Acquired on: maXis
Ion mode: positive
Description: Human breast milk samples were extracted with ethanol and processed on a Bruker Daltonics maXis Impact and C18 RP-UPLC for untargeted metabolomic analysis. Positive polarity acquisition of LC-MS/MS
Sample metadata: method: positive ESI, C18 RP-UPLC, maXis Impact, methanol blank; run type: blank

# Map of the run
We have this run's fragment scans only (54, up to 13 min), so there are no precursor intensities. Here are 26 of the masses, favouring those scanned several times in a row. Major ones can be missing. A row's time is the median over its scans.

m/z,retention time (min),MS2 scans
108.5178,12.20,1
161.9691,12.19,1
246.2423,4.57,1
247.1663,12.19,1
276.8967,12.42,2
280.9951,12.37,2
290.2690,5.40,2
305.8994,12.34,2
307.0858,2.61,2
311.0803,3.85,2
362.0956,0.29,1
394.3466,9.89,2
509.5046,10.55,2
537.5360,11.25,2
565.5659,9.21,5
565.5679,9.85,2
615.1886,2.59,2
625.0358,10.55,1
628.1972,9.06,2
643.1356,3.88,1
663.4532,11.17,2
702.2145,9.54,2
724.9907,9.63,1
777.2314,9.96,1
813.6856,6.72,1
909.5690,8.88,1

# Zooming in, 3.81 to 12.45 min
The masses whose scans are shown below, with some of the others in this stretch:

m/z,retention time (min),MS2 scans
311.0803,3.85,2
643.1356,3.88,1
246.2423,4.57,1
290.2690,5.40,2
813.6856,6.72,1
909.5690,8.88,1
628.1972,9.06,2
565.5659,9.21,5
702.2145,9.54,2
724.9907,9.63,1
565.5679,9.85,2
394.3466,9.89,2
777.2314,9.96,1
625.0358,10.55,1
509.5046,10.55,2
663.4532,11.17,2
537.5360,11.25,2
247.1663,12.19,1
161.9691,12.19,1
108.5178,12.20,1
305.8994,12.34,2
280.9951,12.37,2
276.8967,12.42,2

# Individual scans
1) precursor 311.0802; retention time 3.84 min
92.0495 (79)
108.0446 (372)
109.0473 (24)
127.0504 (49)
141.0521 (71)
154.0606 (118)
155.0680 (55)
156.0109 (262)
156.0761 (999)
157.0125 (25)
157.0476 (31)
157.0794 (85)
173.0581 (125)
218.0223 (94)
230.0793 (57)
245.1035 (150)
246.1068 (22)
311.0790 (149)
[M+H]+ of C12H14N4O4S, probably Sulfadimethoxine, COc1cc(NS(=O)(=O)c2ccc(N)cc2)nc(OC)n1. (p = 0.79).
Chance of each structure for C12H14N4O4S [M+H]+:
  Sulfadimethoxine, COc1cc(NS(=O)(=O)c2ccc(N)cc2)nc(OC)n1 (0.79)
  sulphamoprine, COc1cc(OC)nc(NS(=O)(=O)c2ccc(N)cc2)n1 (0.09)
  Sulfadoxine, COc1ncnc(NS(=O)(=O)c2ccc(N)cc2)c1OC (0.05)
  something else (0.07)
Assigned peaks:
  92.0495 = C6H6N+ (piece *c1ccc(N)cc1)
  108.0446 = C6H6NO+
  127.0504 = C5H7N2O2+
  154.0606 = C6H8N3O2+ (piece *Nc1cc(OC)nc(OC)n1)
  156.0109 = C6H6NO2S+ (piece *S(=O)(=O)c1ccc(N)cc1)
  156.0761 = C6H10N3O2+ (piece *Nc1cc(OC)nc(OC)n1)
  173.0581 = C9H7N3O+•
  218.0223 = C6H8N3O4S+ (piece *S(=O)(=O)Nc1cc(OC)nc(OC)n1)
  245.1035 = C12H13N4O2+
  311.0790 = C12H15N4O4S+ precursor

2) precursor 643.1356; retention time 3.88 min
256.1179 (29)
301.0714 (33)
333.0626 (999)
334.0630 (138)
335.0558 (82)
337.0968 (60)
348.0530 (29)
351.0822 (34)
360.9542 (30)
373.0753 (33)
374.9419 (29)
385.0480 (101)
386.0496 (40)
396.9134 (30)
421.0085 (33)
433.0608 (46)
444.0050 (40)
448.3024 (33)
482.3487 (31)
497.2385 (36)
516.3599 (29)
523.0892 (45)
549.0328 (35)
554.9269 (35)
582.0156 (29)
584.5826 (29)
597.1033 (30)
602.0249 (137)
Appears at about the same time as scan 1, and together they fit one molecule, C12H14N4O4S, as [M+H]+ there and [2M+Na]+ here. So this ion is probably C24H28N8NaO8S2+.

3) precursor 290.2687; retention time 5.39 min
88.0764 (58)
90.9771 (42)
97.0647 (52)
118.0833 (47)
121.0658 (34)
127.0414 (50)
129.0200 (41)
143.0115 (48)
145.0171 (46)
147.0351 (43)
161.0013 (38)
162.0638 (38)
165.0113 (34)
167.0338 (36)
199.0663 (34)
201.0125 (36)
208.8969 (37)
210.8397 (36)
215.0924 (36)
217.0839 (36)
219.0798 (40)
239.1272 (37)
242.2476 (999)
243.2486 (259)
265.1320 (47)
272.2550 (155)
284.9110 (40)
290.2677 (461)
Ion formula C16H36NO3+; adduct and structure open. A better scan would help confirm this. (p = 0.92).
Assigned peaks:
  88.0764 = C4H10NO+
  97.0647 = C6H9O+
  242.2476 = C15H32NO+
  290.2677 = C16H36NO3+ precursor

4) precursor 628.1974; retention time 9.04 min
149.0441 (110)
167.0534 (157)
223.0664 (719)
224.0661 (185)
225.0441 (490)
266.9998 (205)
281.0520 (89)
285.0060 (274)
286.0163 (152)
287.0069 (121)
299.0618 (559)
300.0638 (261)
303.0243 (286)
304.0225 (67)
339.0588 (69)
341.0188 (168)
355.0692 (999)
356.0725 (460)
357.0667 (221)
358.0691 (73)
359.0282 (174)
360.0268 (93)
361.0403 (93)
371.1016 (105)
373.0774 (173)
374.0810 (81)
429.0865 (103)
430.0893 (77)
Reads as siloxane background ion. (p = 0.95)

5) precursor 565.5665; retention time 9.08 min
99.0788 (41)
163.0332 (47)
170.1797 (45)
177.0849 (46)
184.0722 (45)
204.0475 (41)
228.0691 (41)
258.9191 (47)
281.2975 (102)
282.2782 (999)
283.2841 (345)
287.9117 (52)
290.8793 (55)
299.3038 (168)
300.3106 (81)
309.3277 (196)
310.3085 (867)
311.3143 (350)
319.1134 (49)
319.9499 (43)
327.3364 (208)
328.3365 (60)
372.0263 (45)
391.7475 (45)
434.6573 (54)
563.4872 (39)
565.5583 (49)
Ion formula C36H73N2O2+; adduct and structure open. A better scan would help confirm this.

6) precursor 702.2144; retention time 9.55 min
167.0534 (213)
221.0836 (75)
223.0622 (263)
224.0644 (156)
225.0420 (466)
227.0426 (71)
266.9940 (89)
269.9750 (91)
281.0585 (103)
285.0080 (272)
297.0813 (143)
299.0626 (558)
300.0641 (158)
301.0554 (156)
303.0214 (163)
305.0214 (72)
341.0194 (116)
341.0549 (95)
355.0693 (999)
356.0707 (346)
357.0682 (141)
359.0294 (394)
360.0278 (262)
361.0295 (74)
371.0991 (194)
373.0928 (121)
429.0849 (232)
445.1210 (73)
Reads as siloxane background ion. (p = 0.95)

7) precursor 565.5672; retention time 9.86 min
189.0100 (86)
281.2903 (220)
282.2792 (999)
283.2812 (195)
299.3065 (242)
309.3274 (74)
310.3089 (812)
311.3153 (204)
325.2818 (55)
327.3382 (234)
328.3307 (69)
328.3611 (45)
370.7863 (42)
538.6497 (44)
Likely N-[2-(hexadecanoylamino)ethyl]octadecanamide, CCCCCCCCCCCCCCCCCC(=O)NCCNC(=O)CCCCCCCCCCCCCCC or a close isomer (C36H72N2O2, [M+H]+). (p = 0.73). Class: Fatty Acyls.
Assigned peaks:
  282.2792 = C18H36NO+
  299.3065 = C18H39N2O+
  309.3274 = C20H41N2+
  310.3089 = C20H40NO+
  327.3382 = C20H43N2O+

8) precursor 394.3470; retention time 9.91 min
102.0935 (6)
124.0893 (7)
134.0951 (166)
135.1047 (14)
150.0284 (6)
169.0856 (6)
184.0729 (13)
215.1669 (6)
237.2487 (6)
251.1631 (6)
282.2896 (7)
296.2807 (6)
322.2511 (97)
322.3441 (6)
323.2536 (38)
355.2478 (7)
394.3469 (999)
Tentative composition C28H44N+. A better scan would help confirm this.

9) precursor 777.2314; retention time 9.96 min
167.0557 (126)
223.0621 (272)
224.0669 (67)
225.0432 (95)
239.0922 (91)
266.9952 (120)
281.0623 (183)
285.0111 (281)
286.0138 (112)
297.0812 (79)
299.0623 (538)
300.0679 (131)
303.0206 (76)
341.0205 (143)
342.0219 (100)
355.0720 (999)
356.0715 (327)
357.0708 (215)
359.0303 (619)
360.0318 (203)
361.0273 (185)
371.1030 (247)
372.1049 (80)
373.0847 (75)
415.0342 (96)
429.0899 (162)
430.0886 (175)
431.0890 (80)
Reads as siloxane background ion. (p = 0.95)

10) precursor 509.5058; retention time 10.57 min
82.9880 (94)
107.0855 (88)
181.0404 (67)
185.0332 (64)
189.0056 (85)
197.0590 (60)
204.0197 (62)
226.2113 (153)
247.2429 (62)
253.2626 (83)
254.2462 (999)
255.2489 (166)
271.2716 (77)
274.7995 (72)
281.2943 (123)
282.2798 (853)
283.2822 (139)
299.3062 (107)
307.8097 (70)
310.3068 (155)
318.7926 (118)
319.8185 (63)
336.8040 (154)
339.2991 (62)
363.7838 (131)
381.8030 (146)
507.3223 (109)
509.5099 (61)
Tentative composition C32H65N2O2+. A better scan would help confirm this.

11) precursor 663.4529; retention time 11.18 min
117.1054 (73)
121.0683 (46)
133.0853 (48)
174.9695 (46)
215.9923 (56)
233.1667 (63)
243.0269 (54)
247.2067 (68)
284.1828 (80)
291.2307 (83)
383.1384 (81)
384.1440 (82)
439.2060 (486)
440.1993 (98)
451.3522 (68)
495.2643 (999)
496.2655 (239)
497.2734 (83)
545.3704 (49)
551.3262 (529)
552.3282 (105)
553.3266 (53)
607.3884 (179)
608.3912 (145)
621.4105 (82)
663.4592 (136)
[M+H]+ of C42H63O4P, probably Tris(2,4-di-tert-butylphenyl)phosphate, CC(C)(C)c1ccc(OP(=O)(Oc2ccc(C(C)(C)C)cc2C(C)(C)C)Oc2ccc(C(C)(C)C)cc2C(C)(C)C)c(C(C)(C)C)c1. (p = 0.82). Class: Organic phosphoric acids and derivatives.
Chance of each structure for C42H63O4P [M+H]+:
  Tris(2,4-di-tert-butylphenyl)phosphate, CC(C)(C)c1ccc(OP(=O)(Oc2ccc(C(C)(C)C)cc2C(C)(C)C)Oc2ccc(C(C)(C)C)cc2C(C)(C)C)c(C(C)(C)C)c1 (0.82)
  something else (0.18)
Assigned peaks:
  247.2067 = C17H27O+
  495.2643 = C30H40O4P+
  551.3262 = C34H48O4P+
  607.3884 = C38H56O4P+
  663.4592 = C42H64O4P+ precursor

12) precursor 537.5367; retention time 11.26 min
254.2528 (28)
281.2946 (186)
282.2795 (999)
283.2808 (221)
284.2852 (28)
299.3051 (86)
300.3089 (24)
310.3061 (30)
[M+H]+ of C34H68N2O2; a weak lead is N-[2-(hexadecanoylamino)ethyl]hexadecanamide, CCCCCCCCCCCCCCCC(=O)NCCNC(=O)CCCCCCCCCCCCCCC or something close to it. A better scan would help confirm this. (p = 0.69).
Assigned peaks:
  281.2946 = C18H37N2+
  282.2795 = C18H36NO+
  299.3051 = C18H39N2O+

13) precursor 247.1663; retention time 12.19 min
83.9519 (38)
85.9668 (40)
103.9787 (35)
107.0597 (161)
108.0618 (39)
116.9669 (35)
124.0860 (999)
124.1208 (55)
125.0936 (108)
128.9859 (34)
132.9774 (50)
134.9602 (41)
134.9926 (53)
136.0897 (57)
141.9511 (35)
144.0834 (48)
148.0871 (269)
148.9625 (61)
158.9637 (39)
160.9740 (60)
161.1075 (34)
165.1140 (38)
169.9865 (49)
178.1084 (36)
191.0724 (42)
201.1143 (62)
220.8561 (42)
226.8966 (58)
Tentative composition C12H19N6+. (p = 0.90).
Assigned peaks:
  107.0597 = C6H7N2+
  124.0860 = C6H10N3+
  148.0871 = C8H10N3+
  201.1143 = C11H13N4+

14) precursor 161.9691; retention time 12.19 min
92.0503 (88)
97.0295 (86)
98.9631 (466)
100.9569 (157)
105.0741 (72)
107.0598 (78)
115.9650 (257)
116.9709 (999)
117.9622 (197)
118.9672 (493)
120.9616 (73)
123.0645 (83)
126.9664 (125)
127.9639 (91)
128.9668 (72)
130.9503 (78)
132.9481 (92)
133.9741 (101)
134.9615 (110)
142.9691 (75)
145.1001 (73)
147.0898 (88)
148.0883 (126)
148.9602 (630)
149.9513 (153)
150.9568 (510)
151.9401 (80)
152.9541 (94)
Reads as inorganic or metal-containing ion. (p = 0.65)

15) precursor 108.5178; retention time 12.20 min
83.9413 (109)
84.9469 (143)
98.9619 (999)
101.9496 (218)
Reads as inorganic or metal-containing ion. (p = 0.80)

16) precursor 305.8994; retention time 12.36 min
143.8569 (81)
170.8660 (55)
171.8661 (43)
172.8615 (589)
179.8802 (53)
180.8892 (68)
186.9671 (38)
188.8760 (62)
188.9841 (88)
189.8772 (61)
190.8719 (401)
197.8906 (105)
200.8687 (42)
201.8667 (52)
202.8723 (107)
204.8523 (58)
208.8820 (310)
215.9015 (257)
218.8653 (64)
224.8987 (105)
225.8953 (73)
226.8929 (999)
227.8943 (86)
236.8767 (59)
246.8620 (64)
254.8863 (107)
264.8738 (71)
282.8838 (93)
Reads as inorganic or metal-containing ion. (p = 0.80)

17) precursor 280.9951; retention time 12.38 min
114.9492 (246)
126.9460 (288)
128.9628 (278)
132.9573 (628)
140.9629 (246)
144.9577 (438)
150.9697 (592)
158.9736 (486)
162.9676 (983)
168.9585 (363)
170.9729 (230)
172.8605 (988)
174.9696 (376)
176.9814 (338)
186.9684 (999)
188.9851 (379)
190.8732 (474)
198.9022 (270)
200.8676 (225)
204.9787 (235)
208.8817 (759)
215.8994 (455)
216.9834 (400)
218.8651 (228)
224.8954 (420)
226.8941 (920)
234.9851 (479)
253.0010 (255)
Reads as inorganic or metal-containing ion. (p = 0.80)

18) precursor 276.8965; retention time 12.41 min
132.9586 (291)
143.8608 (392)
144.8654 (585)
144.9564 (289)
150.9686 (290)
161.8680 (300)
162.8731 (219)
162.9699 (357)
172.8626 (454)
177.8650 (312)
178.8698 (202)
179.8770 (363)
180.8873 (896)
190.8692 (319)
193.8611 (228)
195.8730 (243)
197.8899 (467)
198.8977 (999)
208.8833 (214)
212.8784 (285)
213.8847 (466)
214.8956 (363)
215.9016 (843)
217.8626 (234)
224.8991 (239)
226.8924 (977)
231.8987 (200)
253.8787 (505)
Reads as inorganic or metal-containing ion. (p = 0.80)

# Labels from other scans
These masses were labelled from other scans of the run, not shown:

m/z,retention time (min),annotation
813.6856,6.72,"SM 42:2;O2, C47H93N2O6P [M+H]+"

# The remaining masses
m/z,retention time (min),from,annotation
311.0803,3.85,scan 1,"likely Sulfadimethoxine, C12H14N4O4S [M+H]+, often an added standard"
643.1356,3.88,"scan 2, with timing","probably [2M+Na]+ of the molecule that gives 311.0803 (likely Sulfadimethoxine), often an added standard"
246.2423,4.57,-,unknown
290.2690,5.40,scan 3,probably C16H36NO3+
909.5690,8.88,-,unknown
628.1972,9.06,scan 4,probably a siloxane background ion
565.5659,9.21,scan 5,probably C36H73N2O2+
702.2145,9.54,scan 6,probably a siloxane background ion
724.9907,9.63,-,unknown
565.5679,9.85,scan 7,"likely N-[2-(hexadecanoylamino)ethyl]octadecanamide or an isomer, C36H72N2O2 [M+H]+, usually a lab contaminant"
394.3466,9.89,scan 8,tentatively C28H44N+
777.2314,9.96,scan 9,probably a siloxane background ion
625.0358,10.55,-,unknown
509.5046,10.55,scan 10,tentatively C32H65N2O2+
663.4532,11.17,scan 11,"likely Tris(2,4-di-tert-butylphenyl)phosphate, C42H63O4P [M+H]+, usually a lab contaminant"
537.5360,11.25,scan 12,"tentatively N-[2-(hexadecanoylamino)ethyl]hexadecanamide or an isomer, C34H68N2O2 [M+H]+, usually a lab contaminant"
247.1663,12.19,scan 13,tentatively C12H19N6+
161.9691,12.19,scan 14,probably an inorganic or metal-containing ion
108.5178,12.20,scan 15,probably an inorganic or metal-containing ion
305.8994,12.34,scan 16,probably an inorganic or metal-containing ion
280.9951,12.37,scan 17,probably an inorganic or metal-containing ion
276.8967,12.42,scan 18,probably an inorganic or metal-containing ion

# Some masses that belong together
- At 3.85 min, 2 masses probably come from one molecule, likely Sulfadimethoxine (C12H14N4O4S), often an added standard: 311.0803 [M+H]+ and 643.1356 [2M+Na]+.